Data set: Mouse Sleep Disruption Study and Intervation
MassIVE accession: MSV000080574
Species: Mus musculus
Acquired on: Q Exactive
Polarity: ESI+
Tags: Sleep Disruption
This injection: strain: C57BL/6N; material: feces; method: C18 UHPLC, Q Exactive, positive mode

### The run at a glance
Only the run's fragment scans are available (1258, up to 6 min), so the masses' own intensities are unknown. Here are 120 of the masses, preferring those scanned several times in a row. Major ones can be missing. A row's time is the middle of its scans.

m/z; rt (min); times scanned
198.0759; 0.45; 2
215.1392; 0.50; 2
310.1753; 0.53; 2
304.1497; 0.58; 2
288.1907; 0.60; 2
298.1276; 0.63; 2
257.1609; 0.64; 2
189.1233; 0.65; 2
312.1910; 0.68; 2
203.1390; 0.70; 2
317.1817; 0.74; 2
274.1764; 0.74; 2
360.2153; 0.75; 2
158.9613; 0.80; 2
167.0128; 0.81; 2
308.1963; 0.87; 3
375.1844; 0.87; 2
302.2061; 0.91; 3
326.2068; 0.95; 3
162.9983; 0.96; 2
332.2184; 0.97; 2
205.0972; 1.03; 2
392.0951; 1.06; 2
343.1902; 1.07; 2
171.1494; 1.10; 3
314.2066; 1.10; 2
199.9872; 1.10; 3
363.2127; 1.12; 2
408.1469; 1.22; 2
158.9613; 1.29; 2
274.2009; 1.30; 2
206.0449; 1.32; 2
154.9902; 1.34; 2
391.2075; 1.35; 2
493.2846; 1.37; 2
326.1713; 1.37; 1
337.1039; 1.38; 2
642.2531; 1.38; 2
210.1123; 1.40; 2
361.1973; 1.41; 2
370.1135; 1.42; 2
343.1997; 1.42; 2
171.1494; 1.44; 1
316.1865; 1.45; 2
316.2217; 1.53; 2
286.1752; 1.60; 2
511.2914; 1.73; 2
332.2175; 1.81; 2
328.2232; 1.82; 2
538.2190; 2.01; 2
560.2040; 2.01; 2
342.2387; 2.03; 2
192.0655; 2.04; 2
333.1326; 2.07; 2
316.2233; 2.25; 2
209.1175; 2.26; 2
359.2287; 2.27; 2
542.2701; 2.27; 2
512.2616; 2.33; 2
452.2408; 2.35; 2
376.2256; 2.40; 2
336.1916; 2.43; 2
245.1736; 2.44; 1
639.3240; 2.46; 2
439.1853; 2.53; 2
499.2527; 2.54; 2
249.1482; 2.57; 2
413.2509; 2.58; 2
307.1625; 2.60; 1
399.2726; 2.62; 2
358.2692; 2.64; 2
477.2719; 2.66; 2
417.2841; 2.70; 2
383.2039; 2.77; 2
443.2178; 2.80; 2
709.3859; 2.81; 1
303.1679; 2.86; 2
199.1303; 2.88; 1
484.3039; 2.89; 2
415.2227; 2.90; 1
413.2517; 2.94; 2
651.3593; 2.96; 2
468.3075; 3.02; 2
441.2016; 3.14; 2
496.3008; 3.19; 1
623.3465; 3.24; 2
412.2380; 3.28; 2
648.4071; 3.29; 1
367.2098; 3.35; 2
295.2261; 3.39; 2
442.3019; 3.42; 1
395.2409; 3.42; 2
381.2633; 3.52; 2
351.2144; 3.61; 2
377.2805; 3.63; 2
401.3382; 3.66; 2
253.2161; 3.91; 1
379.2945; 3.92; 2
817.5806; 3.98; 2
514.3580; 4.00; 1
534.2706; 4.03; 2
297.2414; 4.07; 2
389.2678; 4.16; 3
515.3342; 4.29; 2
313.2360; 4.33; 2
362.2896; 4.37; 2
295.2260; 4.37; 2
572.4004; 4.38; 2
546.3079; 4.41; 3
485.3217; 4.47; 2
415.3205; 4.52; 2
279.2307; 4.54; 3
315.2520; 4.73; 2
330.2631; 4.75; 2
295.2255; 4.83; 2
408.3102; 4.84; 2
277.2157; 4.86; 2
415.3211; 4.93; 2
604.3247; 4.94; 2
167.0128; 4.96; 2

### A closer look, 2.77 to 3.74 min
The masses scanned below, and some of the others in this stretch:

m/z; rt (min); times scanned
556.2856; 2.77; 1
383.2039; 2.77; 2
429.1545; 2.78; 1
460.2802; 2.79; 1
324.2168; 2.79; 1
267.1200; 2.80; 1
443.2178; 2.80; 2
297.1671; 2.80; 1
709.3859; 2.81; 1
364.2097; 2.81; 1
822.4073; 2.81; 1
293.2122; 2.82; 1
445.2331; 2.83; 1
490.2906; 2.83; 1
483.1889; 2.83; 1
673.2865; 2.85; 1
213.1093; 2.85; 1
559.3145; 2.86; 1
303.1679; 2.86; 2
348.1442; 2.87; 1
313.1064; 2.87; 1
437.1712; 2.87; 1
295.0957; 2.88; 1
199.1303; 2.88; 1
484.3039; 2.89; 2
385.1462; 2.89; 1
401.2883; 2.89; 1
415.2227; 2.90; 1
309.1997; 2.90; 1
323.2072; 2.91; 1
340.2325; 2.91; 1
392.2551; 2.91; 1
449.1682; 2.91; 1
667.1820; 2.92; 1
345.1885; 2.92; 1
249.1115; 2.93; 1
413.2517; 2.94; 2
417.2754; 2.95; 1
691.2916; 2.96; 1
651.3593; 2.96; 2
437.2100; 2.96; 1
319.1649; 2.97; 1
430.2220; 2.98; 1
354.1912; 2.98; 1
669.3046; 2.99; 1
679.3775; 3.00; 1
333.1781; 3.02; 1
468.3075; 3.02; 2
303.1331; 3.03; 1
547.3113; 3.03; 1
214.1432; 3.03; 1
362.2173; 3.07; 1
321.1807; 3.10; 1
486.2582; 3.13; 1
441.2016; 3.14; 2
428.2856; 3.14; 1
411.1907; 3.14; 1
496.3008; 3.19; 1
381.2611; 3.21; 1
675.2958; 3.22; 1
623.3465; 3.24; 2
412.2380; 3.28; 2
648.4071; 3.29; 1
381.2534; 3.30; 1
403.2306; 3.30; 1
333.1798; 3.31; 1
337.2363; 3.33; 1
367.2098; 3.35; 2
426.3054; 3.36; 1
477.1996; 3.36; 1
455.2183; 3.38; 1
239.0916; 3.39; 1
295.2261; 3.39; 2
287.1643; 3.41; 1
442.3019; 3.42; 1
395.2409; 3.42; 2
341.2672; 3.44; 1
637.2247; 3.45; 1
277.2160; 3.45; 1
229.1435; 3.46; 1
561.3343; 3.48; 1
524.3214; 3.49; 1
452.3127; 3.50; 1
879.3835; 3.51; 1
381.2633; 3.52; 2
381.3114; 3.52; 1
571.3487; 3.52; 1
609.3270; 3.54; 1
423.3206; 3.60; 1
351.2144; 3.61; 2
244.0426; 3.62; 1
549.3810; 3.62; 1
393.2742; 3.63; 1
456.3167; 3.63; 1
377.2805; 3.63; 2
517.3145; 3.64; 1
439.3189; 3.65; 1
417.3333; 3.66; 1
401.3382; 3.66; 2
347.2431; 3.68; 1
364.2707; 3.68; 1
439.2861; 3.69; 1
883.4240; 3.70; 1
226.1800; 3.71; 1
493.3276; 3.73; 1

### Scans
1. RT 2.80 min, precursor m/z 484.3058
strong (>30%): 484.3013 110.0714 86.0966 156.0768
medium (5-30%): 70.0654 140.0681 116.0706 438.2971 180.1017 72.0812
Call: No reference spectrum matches. No confident formula. Small ions: 116.0706 C5H10NO2+, 86.0966 C5H12N+, 72.0812 C4H10N+, 70.0654 C4H8N+.

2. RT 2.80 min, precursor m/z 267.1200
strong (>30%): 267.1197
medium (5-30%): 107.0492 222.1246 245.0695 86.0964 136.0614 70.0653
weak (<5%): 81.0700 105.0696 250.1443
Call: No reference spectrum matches. No confident formula. Small ions: 105.0696 C8H9+, 86.0964 C5H12N+, 81.0700 C6H9+, 70.0653 C4H8N+.

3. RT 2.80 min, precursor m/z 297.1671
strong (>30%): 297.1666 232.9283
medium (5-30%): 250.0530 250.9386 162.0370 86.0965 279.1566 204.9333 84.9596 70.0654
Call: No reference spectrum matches. No confident formula. Precursor loses H2O to 279.1566. Small ions: 86.0965 C5H12N+, 70.0654 C4H8N+.

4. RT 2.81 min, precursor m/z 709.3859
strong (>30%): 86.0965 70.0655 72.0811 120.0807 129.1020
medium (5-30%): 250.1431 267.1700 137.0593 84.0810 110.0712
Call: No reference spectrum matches. No confident formula. Small ions: 120.0807 C8H10N+, 86.0965 C5H12N+, 84.0810 C5H10N+, 72.0811 C4H10N+, 70.0655 C4H8N+.

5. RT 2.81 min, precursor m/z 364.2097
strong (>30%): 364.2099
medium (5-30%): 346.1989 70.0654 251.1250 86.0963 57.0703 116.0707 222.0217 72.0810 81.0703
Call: Best ion formula, uncertain: C20H30NO5+. This scan alone may not settle the call. (p = 0.74).
Annotated peaks: m/z 364.2099 C20H30NO5+ (precursor) | m/z 346.1989 C20H28NO4+ (loss of H2O) | m/z 116.0707 C5H10NO2+ | m/z 86.0963 C5H12N+ | m/z 81.0703 C6H9+ | m/z 72.0810 C4H10N+ | m/z 70.0654 C4H8N+ | m/z 57.0703 C4H9+

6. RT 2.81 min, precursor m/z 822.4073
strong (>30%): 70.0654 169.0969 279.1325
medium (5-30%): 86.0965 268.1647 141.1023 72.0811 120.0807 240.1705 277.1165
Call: Likely formula C41H55N7O11 ([M+H]+, ion C41H56N7O11+). This scan alone may not settle the call. (p = 0.82).
Annotated peaks: m/z 268.1647 C13H22N3O3+ | m/z 240.1705 C12H22N3O2+ | m/z 169.0969 C8H13N2O2+ | m/z 141.1023 C7H13N2O+ | m/z 120.0807 C8H10N+ | m/z 86.0965 C5H12N+ | m/z 72.0811 C4H10N+ | m/z 70.0654 C4H8N+

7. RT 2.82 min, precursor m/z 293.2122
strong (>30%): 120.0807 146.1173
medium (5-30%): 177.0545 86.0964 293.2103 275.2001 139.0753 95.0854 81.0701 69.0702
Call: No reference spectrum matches. No confident formula. Small ions: 95.0854 C7H11+, 86.0964 C5H12N+, 81.0701 C6H9+, 69.0702 C5H9+.

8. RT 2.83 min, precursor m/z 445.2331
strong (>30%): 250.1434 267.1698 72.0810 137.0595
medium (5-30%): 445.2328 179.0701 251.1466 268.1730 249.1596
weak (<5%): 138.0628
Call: Tentatively JBIR-94, COc1cc(CCC(=O)NCCCCNC(=O)CCc2ccc(O)c(OC)c2)ccc1O (C24H32N2O6, [M+H]+). (p = 0.70). Class: Phenols.
Ranked candidates for C24H32N2O6 [M+H]+: JBIR-94, COc1cc(CCC(=O)NCCCCNC(=O)CCc2ccc(O)c(OC)c2)ccc1O: 70% | something else: 30%
Annotated peaks: m/z 445.2328 C24H33N2O6+ (precursor) | m/z 267.1698 C14H23N2O3+ | m/z 250.1434 C14H20NO3+ | m/z 249.1596 C14H21N2O2+ | m/z 179.0701 C10H11O3+ | m/z 137.0595 C8H9O2+ | m/z 72.0810 C4H10N+

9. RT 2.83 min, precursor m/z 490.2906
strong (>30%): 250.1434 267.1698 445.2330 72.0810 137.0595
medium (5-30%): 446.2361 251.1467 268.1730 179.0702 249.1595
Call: Best ion formula, uncertain: C26H40N3O6+. (p = 0.55).
Annotated peaks: m/z 445.2330 C24H33N2O6+ (loss of C2H7N) | m/z 267.1698 C14H23N2O3+ | m/z 250.1434 C14H20NO3+ | m/z 249.1595 C14H21N2O2+ | m/z 179.0702 C10H11O3+ | m/z 137.0595 C8H9O2+ | m/z 72.0810 C4H10N+

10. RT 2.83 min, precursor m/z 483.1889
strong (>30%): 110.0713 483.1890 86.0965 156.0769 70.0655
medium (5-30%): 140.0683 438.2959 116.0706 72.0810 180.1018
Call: Appears at about the same time as scan 8, and the two masses fit one molecule, C24H32N2O6, as [M+H]+ there and [M+K]+ here. So this ion is probably C24H32KN2O6+.

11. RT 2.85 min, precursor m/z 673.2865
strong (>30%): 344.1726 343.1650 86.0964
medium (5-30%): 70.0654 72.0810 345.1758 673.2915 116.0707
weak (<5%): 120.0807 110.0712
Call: Best ion formula, uncertain: C34H42N4NaO9+. This scan alone may not settle the call. (p = 0.67).
Annotated peaks: m/z 673.2915 C34H42N4NaO9+ (precursor) | m/z 344.1726 C20H23N3NaO+ | m/z 120.0807 C8H10N+ | m/z 116.0707 C5H10NO2+ | m/z 110.0712 C5H8N3+ | m/z 86.0964 C5H12N+ | m/z 72.0810 C4H10N+ | m/z 70.0654 C4H8N+

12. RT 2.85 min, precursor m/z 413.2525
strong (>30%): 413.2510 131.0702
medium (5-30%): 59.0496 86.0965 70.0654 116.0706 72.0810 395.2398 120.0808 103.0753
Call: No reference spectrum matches. No confident formula. Small ions: 120.0808 C8H10N+, 116.0706 C5H10NO2+, 86.0965 C5H12N+, 72.0810 C4H10N+, 70.0654 C4H8N+, 59.0496 C3H7O+.

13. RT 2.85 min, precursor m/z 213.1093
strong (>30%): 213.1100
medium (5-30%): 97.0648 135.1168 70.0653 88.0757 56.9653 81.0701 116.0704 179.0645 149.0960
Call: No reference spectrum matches. No confident formula. Small ions: 88.0757 C4H10NO+, 70.0653 C4H8N+.

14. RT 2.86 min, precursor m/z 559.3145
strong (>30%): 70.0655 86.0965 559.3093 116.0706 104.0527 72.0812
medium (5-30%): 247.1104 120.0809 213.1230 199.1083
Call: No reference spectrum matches. No confident formula. Small ions: 120.0809 C8H10N+, 116.0706 C5H10NO2+, 86.0965 C5H12N+, 72.0812 C4H10N+, 70.0655 C4H8N+.

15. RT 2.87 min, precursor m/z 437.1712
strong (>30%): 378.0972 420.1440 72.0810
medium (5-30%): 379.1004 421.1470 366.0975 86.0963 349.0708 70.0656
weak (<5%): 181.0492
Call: Best ion formula, uncertain: C24H25N2O6+. (p = 0.82).
Annotated peaks: m/z 420.1440 C24H22NO6+ (loss of NH3) | m/z 378.0972 C21H16NO6+ (loss of C3H9N) | m/z 366.0975 C20H16NO6+ (loss of C4H9N) | m/z 349.0708 C20H13O6+ (loss of C4H12N2) | m/z 181.0492 C9H9O4+ | m/z 86.0963 C5H12N+ | m/z 72.0810 C4H10N+ | m/z 70.0656 C4H8N+

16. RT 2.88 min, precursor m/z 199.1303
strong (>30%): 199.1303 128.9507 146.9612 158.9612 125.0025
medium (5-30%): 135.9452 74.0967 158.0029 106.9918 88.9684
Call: Best ion formula, uncertain: C9H20NaO3+. Another ion of the same compound would help confirm this. Much of the strong signal is not assigned to this ion.

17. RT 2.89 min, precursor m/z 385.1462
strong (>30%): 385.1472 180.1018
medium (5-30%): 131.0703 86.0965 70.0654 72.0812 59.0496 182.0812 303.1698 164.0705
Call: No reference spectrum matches. No confident formula. Small ions: 86.0965 C5H12N+, 72.0812 C4H10N+, 70.0654 C4H8N+, 59.0496 C3H7O+.

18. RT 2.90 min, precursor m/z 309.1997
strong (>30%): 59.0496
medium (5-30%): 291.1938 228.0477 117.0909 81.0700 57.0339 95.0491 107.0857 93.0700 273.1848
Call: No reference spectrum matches. No confident formula. Small ions: 107.0857 C8H11+, 93.0700 C7H9+, 81.0700 C6H9+, 59.0496 C3H7O+, 57.0339 C3H5O+.

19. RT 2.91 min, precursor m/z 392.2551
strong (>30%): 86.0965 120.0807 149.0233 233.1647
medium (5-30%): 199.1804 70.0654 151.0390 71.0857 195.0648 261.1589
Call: Likely formula C21H33N3O4 ([M+H]+, ion C21H34N3O4+). (p = 0.96).
Ranked candidates for C21H33N3O4 [M+H]+: Ile-Phe-Ile, CCC(C)C(N)C(=O)NC(Cc1ccccc1)C(=O)NC(C(=O)O)C(C)CC: 9% | Leu-Phe-Ile, CCC(C)C(NC(=O)C(Cc1ccccc1)NC(=O)C(N)CC(C)C)C(=O)O: 7% | Leu-Phe-Leu, CC(C)CC(N)C(=O)NC(Cc1ccccc1)C(=O)NC(CC(C)C)C(=O)O: 5% | Ile-Phe-Leu, CCC(C)C(N)C(=O)NC(Cc1ccccc1)C(=O)NC(CC(C)C)C(=O)O: 3% | something else: 76%
Annotated peaks: m/z 261.1589 C15H21N2O2+ | m/z 233.1647 C14H21N2O+ | m/z 199.1804 C11H23N2O+ | m/z 195.0648 C10H11O4+ | m/z 151.0390 C8H7O3+ | m/z 149.0233 C8H5O3+ | m/z 120.0807 C8H10N+ | m/z 86.0965 C5H12N+ | m/z 71.0857 C5H11+ | m/z 70.0654 C4H8N+

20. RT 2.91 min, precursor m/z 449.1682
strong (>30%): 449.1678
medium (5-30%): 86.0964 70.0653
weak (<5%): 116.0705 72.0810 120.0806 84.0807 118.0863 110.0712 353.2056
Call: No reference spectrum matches. No confident formula. Small ions: 120.0806 C8H10N+, 118.0863 C5H12NO2+, 116.0705 C5H10NO2+, 86.0964 C5H12N+, 84.0807 C5H10N+, 72.0810 C4H10N+, 70.0653 C4H8N+.

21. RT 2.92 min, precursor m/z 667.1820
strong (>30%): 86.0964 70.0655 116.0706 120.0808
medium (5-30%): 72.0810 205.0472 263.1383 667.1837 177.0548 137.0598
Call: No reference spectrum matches. No confident formula. Small ions: 120.0808 C8H10N+, 116.0706 C5H10NO2+, 86.0964 C5H12N+, 72.0810 C4H10N+, 70.0655 C4H8N+.

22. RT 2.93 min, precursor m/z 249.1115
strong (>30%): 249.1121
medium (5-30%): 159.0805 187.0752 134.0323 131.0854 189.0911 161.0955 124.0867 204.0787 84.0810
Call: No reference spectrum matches. No confident formula. Precursor loses C2H4O2 to 189.0911. Small ions: 131.0854 C10H11+, 84.0810 C5H10N+.

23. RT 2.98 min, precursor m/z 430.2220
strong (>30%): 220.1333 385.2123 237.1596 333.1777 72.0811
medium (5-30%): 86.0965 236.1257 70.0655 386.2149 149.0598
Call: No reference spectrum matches. No confident formula. Small ions: 86.0965 C5H12N+, 72.0811 C4H10N+, 70.0655 C4H8N+.

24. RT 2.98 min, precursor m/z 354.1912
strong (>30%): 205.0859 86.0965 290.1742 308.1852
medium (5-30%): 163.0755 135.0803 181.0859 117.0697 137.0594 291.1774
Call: Likely formula C18H27NO6 ([M+H]+, ion C18H28NO6+). (p = 0.95). Class: Carboxylic acids and derivatives.
Ranked candidates for C18H27NO6 [M+H]+: CCC(C)C(NC(=O)CC1CCC(=O)C1CC=CCC(=O)O)C(=O)O: 48% | something else: 52%
Annotated peaks: m/z 308.1852 C17H26NO4+ (loss of CH2O2) | m/z 290.1742 C17H24NO3+ (loss of CH2O2 + H2O) | m/z 205.0859 C12H13O3+ | m/z 181.0859 C10H13O3+ | m/z 163.0755 C10H11O2+ | m/z 137.0594 C8H9O2+ | m/z 135.0803 C9H11O+ | m/z 117.0697 C9H9+ | m/z 86.0965 C5H12N+

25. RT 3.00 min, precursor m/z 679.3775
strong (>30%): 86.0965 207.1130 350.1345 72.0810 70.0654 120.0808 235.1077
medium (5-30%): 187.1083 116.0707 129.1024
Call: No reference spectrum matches. No confident formula. Small ions: 120.0808 C8H10N+, 116.0707 C5H10NO2+, 86.0965 C5H12N+, 72.0810 C4H10N+, 70.0654 C4H8N+.

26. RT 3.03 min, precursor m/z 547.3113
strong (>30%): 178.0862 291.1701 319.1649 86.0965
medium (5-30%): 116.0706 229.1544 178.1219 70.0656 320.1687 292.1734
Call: Likely formula C28H42N4O7 ([M+H]+, ion C28H43N4O7+). (p = 0.94).
Annotated peaks: m/z 319.1649 C17H23N2O4+ | m/z 291.1701 C16H23N2O3+ | m/z 229.1544 C11H21N2O3+ | m/z 178.1219 C11H16NO+ | m/z 178.0862 C10H12NO2+ | m/z 116.0706 C5H10NO2+ | m/z 86.0965 C5H12N+ | m/z 70.0656 C4H8N+

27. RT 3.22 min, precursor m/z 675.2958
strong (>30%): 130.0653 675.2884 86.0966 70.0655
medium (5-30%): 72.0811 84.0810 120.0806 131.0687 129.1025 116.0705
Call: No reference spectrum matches. No confident formula. Small ions: 130.0653 C9H8N+, 129.1025 C6H13N2O+, 120.0806 C8H10N+, 116.0705 C5H10NO2+, 86.0966 C5H12N+, 84.0810 C5H10N+, 72.0811 C4H10N+, 70.0655 C4H8N+.

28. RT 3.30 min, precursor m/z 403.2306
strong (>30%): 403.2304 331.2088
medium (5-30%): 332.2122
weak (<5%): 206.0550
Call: Likely formula C18H36O8 ([M+Na]+, ion C18H36NaO8+). (p = 0.85).
Annotated peaks: m/z 403.2304 C18H36NaO8+ (precursor) | m/z 331.2088 C15H32NaO6+ (loss of C3H4O2)

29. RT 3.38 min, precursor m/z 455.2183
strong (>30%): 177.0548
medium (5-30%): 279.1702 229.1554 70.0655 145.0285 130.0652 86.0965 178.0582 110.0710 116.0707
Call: Likely formula C25H30N2O6 ([M+H]+, ion C25H31N2O6+). (p = 0.98).
Ranked candidates for C25H30N2O6 [M+H]+: COc1cc(C=CC(=O)NCCCCCNC(=O)C=Cc2ccc(O)c(OC)c2)ccc1O (in silico): 14% | COc1cc(C=CC(=O)N(CCCCCN)C(=O)C=Cc2ccc(O)c(OC)c2)ccc1O (in silico): 3% | something else: 83%
Annotated peaks: m/z 279.1702 C15H23N2O3+ | m/z 229.1554 C11H21N2O3+ | m/z 177.0548 C10H9O3+ | m/z 145.0285 C9H5O2+ | m/z 130.0652 C9H8N+ | m/z 116.0707 C5H10NO2+ | m/z 86.0965 C5H12N+ | m/z 70.0655 C4H8N+

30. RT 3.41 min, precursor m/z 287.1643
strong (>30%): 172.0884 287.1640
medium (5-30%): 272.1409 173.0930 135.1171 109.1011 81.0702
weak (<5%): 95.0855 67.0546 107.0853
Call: Best ion formula, uncertain: C18H23O3+. (p = 0.70).
Annotated peaks: m/z 287.1640 C18H23O3+ (precursor) | m/z 272.1409 C17H20O3+• | m/z 172.0884 C12H12O+• | m/z 135.1171 C10H15+ | m/z 109.1011 C8H13+ | m/z 107.0853 C8H11+ | m/z 95.0855 C7H11+ | m/z 81.0702 C6H9+ | m/z 67.0546 C5H7+

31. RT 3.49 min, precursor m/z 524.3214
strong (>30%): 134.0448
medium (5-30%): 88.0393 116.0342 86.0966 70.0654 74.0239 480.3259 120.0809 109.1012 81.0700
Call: Likely formula C28H45NO8 ([M+H]+, ion C28H46NO8+). (p = 0.88). Class: Steroids and steroid derivatives.
Annotated peaks: m/z 134.0448 C4H8NO4+ | m/z 120.0809 C8H10N+ | m/z 116.0342 C4H6NO3+ | m/z 109.1012 C8H13+ | m/z 88.0393 C3H6NO2+ | m/z 86.0966 C5H12N+ | m/z 81.0700 C6H9+ | m/z 74.0239 C2H4NO2+ | m/z 70.0654 C4H8N+

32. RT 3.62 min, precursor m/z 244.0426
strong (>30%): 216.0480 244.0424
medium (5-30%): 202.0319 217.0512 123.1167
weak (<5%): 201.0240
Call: Likely formula C13H9NO2S ([M+H]+, ion C13H10NO2S+). (p = 0.72).
Annotated peaks: m/z 244.0424 C13H10NO2S+ (precursor) | m/z 216.0480 C12H10NOS+ (loss of CO) | m/z 202.0319 C11H8NOS+ (loss of C2H2O)

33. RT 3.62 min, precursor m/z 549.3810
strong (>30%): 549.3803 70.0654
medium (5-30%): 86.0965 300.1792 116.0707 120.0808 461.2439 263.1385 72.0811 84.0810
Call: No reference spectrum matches. No confident formula. Small ions: 120.0808 C8H10N+, 116.0707 C5H10NO2+, 86.0965 C5H12N+, 84.0810 C5H10N+, 72.0811 C4H10N+, 70.0654 C4H8N+.

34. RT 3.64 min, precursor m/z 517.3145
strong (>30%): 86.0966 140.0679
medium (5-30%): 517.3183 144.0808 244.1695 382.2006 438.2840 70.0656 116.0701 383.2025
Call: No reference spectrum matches. No confident formula. Small ions: 144.0808 C10H10N+, 116.0701 C5H10NO2+, 86.0966 C5H12N+, 70.0656 C4H8N+.

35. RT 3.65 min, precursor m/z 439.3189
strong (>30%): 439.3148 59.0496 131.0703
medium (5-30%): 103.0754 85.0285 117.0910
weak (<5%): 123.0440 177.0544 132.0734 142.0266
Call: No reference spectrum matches. Tentative formulas, best first: C29H43O3+ 0.61. Under C29H43O3+: assigned product ions: 177.0544 C10H9O3+, 131.0703 C6H11O3+, 123.0440 C7H7O2+, 117.0910 C6H13O2+, 103.0754 C5H11O2+, 85.0285 C4H5O2+, 59.0496 C3H7O+.

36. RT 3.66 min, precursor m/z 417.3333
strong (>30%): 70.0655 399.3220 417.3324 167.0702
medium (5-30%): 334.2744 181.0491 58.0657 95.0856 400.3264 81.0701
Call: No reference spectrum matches. Tentative formulas, best first: C22H45N2O5+ 0.84. Top candidate: [M+H]+ of C22H44N2O5. Under C22H45N2O5+: fragments: 399.3220 C22H43N2O4+, 334.2744 C21H36NO2+, 181.0491 C9H9O4+, 167.0702 C9H11O3+, 95.0856 C7H11+, 81.0701 C6H9+, 70.0655 C4H8N+, 58.0657 C3H8N+. Precursor loses H2O to 399.3220.

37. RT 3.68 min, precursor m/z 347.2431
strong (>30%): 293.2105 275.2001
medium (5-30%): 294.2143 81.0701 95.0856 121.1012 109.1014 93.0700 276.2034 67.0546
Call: Likely formula C18H34O6 ([M+H]+, ion C18H35O6+). (p = 1.00). Class: Fatty Acyls.
Annotated peaks: m/z 293.2105 C18H29O3+ (loss of 3 H2O) | m/z 275.2001 C18H27O2+ | m/z 121.1012 C9H13+ | m/z 109.1014 C8H13+ | m/z 95.0856 C7H11+ | m/z 93.0700 C7H9+ | m/z 81.0701 C6H9+ | m/z 67.0546 C5H7+

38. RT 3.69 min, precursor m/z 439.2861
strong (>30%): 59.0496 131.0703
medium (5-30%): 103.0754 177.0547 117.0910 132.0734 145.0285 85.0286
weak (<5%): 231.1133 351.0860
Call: Likely formula C21H42O9 ([M+H]+, ion C21H43O9+). (p = 0.86). Class: Organooxygen compounds.
Ranked candidates for C21H42O9 [M+H]+: CC(O)COC(C)COC(C)COC(C)COC(C)COC(C)COC(C)C(=O)O (in silico): 15% | CC(O)COC(C)COC(C)COC(C)COC(C)COC(C)COCCC(=O)O: 9% | something else: 76%
Annotated peaks: m/z 177.0547 C10H9O3+ | m/z 145.0285 C9H5O2+ | m/z 131.0703 C6H11O3+ | m/z 117.0910 C6H13O2+ | m/z 103.0754 C5H11O2+ | m/z 85.0286 C4H5O2+ | m/z 59.0496 C3H7O+

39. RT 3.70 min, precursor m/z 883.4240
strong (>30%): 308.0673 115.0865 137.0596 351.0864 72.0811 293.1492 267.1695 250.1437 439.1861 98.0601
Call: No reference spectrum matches. No confident formula. Small ions: 115.0865 C5H11N2O+, 72.0811 C4H10N+.

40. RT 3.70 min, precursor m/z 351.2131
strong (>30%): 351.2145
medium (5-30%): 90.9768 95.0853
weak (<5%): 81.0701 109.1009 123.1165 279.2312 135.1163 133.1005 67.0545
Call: Likely formula C18H32O5 ([M+Na]+, ion C18H32NaO5+). This scan alone may not settle the call. (p = 0.84).
Annotated peaks: m/z 351.2145 C18H32NaO5+ (precursor) | m/z 135.1163 C10H15+ | m/z 133.1005 C10H13+ | m/z 123.1165 C9H15+ | m/z 109.1009 C8H13+ | m/z 95.0853 C7H11+ | m/z 81.0701 C6H9+ | m/z 67.0545 C5H7+

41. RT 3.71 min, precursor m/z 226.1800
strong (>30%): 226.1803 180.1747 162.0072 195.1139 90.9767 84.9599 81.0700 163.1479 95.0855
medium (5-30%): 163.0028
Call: Ion formula C13H24NO2+; adduct and structure open. (p = 1.00).
Annotated peaks: m/z 226.1803 C13H24NO2+ (precursor) | m/z 180.1747 C12H22N+ (loss of CH2O2) | m/z 163.1479 C12H19+ (loss of CH5NO2) | m/z 95.0855 C7H11+ | m/z 81.0700 C6H9+

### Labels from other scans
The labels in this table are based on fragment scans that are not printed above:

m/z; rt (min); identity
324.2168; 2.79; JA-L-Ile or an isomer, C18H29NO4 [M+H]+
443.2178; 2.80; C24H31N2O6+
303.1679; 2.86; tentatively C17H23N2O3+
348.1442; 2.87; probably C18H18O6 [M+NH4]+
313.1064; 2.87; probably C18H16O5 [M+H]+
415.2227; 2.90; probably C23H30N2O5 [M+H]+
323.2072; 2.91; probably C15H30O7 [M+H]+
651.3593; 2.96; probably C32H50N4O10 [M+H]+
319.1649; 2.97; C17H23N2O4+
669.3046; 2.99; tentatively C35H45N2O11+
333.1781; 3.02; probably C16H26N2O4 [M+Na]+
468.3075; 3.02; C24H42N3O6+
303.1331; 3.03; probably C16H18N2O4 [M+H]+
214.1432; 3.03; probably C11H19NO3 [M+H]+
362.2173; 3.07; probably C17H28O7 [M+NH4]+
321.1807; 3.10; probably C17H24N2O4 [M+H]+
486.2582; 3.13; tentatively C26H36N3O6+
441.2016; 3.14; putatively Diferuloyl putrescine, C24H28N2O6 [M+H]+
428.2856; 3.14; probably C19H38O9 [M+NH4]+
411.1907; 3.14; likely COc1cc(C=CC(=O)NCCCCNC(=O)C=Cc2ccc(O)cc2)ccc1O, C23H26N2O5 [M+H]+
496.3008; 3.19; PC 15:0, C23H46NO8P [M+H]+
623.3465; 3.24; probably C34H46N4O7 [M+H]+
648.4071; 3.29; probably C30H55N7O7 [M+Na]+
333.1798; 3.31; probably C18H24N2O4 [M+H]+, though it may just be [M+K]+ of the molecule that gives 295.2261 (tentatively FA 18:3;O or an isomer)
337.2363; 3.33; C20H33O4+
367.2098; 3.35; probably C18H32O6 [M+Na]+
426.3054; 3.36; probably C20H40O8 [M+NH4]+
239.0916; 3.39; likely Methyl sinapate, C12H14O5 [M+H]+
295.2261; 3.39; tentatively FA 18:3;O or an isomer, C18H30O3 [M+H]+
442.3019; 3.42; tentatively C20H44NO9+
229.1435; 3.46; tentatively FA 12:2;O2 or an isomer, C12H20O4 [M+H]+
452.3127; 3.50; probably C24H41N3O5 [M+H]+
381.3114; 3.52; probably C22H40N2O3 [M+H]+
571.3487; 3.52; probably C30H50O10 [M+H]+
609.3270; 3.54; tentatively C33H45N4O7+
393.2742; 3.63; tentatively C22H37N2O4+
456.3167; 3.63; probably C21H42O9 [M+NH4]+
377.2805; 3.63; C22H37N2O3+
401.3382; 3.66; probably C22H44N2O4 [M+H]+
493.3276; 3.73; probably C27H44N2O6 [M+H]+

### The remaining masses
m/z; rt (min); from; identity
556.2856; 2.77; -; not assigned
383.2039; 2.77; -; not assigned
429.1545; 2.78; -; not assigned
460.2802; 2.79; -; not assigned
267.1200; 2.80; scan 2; not assigned
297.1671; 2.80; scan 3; not assigned
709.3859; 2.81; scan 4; not assigned
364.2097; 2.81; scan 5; tentatively C20H30NO5+
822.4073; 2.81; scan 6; probably C41H55N7O11 [M+H]+
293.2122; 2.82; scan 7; not assigned
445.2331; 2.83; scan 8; tentatively JBIR-94, C24H32N2O6 [M+H]+
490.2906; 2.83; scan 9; tentatively C26H40N3O6+
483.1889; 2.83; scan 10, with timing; probably [M+K]+ of the molecule that gives 445.2331 (tentatively JBIR-94)
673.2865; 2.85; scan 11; tentatively C34H42N4NaO9+
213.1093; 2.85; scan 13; not assigned
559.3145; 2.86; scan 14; not assigned
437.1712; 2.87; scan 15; tentatively C24H25N2O6+
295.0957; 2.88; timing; probably [M+H-H2O]+ of the molecule that gives 313.1064 (C18H16O5)
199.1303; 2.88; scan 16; tentatively C9H20NaO3+ (the spectrum may be mixed)
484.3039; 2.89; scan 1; not assigned
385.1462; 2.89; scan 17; not assigned
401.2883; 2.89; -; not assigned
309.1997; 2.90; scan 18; not assigned
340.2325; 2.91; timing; probably [M+NH4]+ of the molecule that gives 323.2072 (C15H30O7)
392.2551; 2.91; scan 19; probably C21H33N3O4 [M+H]+
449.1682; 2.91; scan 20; not assigned
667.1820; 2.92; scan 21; not assigned
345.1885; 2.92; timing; probably [M+Na]+ of the molecule that gives 323.2072 (C15H30O7)
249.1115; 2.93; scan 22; not assigned
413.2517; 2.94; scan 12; not assigned
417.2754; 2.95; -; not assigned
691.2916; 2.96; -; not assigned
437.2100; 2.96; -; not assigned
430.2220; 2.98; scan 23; not assigned
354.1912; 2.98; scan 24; probably C18H27NO6 [M+H]+
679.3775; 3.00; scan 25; not assigned
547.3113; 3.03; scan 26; probably C28H42N4O7 [M+H]+
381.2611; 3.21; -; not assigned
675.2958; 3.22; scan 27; not assigned
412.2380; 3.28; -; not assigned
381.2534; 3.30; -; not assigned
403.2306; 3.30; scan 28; probably C18H36O8 [M+Na]+
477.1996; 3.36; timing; probably [M+Na]+ of the molecule that gives 455.2183 (C25H30N2O6)
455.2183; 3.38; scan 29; probably C25H30N2O6 [M+H]+
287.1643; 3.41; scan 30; tentatively C18H23O3+
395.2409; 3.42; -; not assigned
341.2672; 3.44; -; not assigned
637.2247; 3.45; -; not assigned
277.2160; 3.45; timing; probably [M+H-H2O]+ of the molecule that gives 295.2261 (tentatively FA 18:3;O or an isomer)
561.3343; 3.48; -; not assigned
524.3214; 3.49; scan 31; probably C28H45NO8 [M+H]+
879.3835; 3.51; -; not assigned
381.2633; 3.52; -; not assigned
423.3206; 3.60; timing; probably [M+Na]+ of the molecule that gives 401.3382 (C22H44N2O4)
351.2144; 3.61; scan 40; probably C18H32O5 [M+Na]+
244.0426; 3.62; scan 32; probably C13H9NO2S [M+H]+
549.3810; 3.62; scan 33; not assigned
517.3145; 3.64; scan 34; not assigned
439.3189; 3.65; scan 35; not assigned
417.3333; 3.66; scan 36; not assigned
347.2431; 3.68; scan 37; probably C18H34O6 [M+H]+
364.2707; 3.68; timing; probably [M+NH4]+ of the molecule that gives 347.2431 (C18H34O6)
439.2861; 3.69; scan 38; probably C21H42O9 [M+H]+
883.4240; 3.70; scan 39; not assigned
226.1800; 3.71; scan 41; C13H24NO2+

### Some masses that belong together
- At 2.83 min, 2 masses probably come from one molecule, tentatively JBIR-94 (C24H32N2O6): 445.2331 [M+H]+ and 483.1889 [M+K]+.
- At 2.87 min, 2 masses probably come from one molecule, C18H16O5: 313.1064 [M+H]+ and 295.0957 [M+H-H2O]+.
- At 2.91 min, 3 masses probably come from one molecule, C15H30O7: 323.2072 [M+H]+, 345.1885 [M+Na]+ and 340.2325 [M+NH4]+.
- At 3.38 min, 2 masses probably come from one molecule, C25H30N2O6: 455.2183 [M+H]+ and 477.1996 [M+Na]+.
- At 3.39 min, 2 masses probably come from one molecule, tentatively FA 18:3;O or an isomer (C18H30O3): 295.2261 [M+H]+ and 277.2160 [M+H-H2O]+.
- At 3.66 min, 2 masses probably come from one molecule, C22H44N2O4: 401.3382 [M+H]+ and 423.3206 [M+Na]+.
- At 3.68 min, 2 masses probably come from one molecule, C18H34O6: 347.2431 [M+H]+ and 364.2707 [M+NH4]+.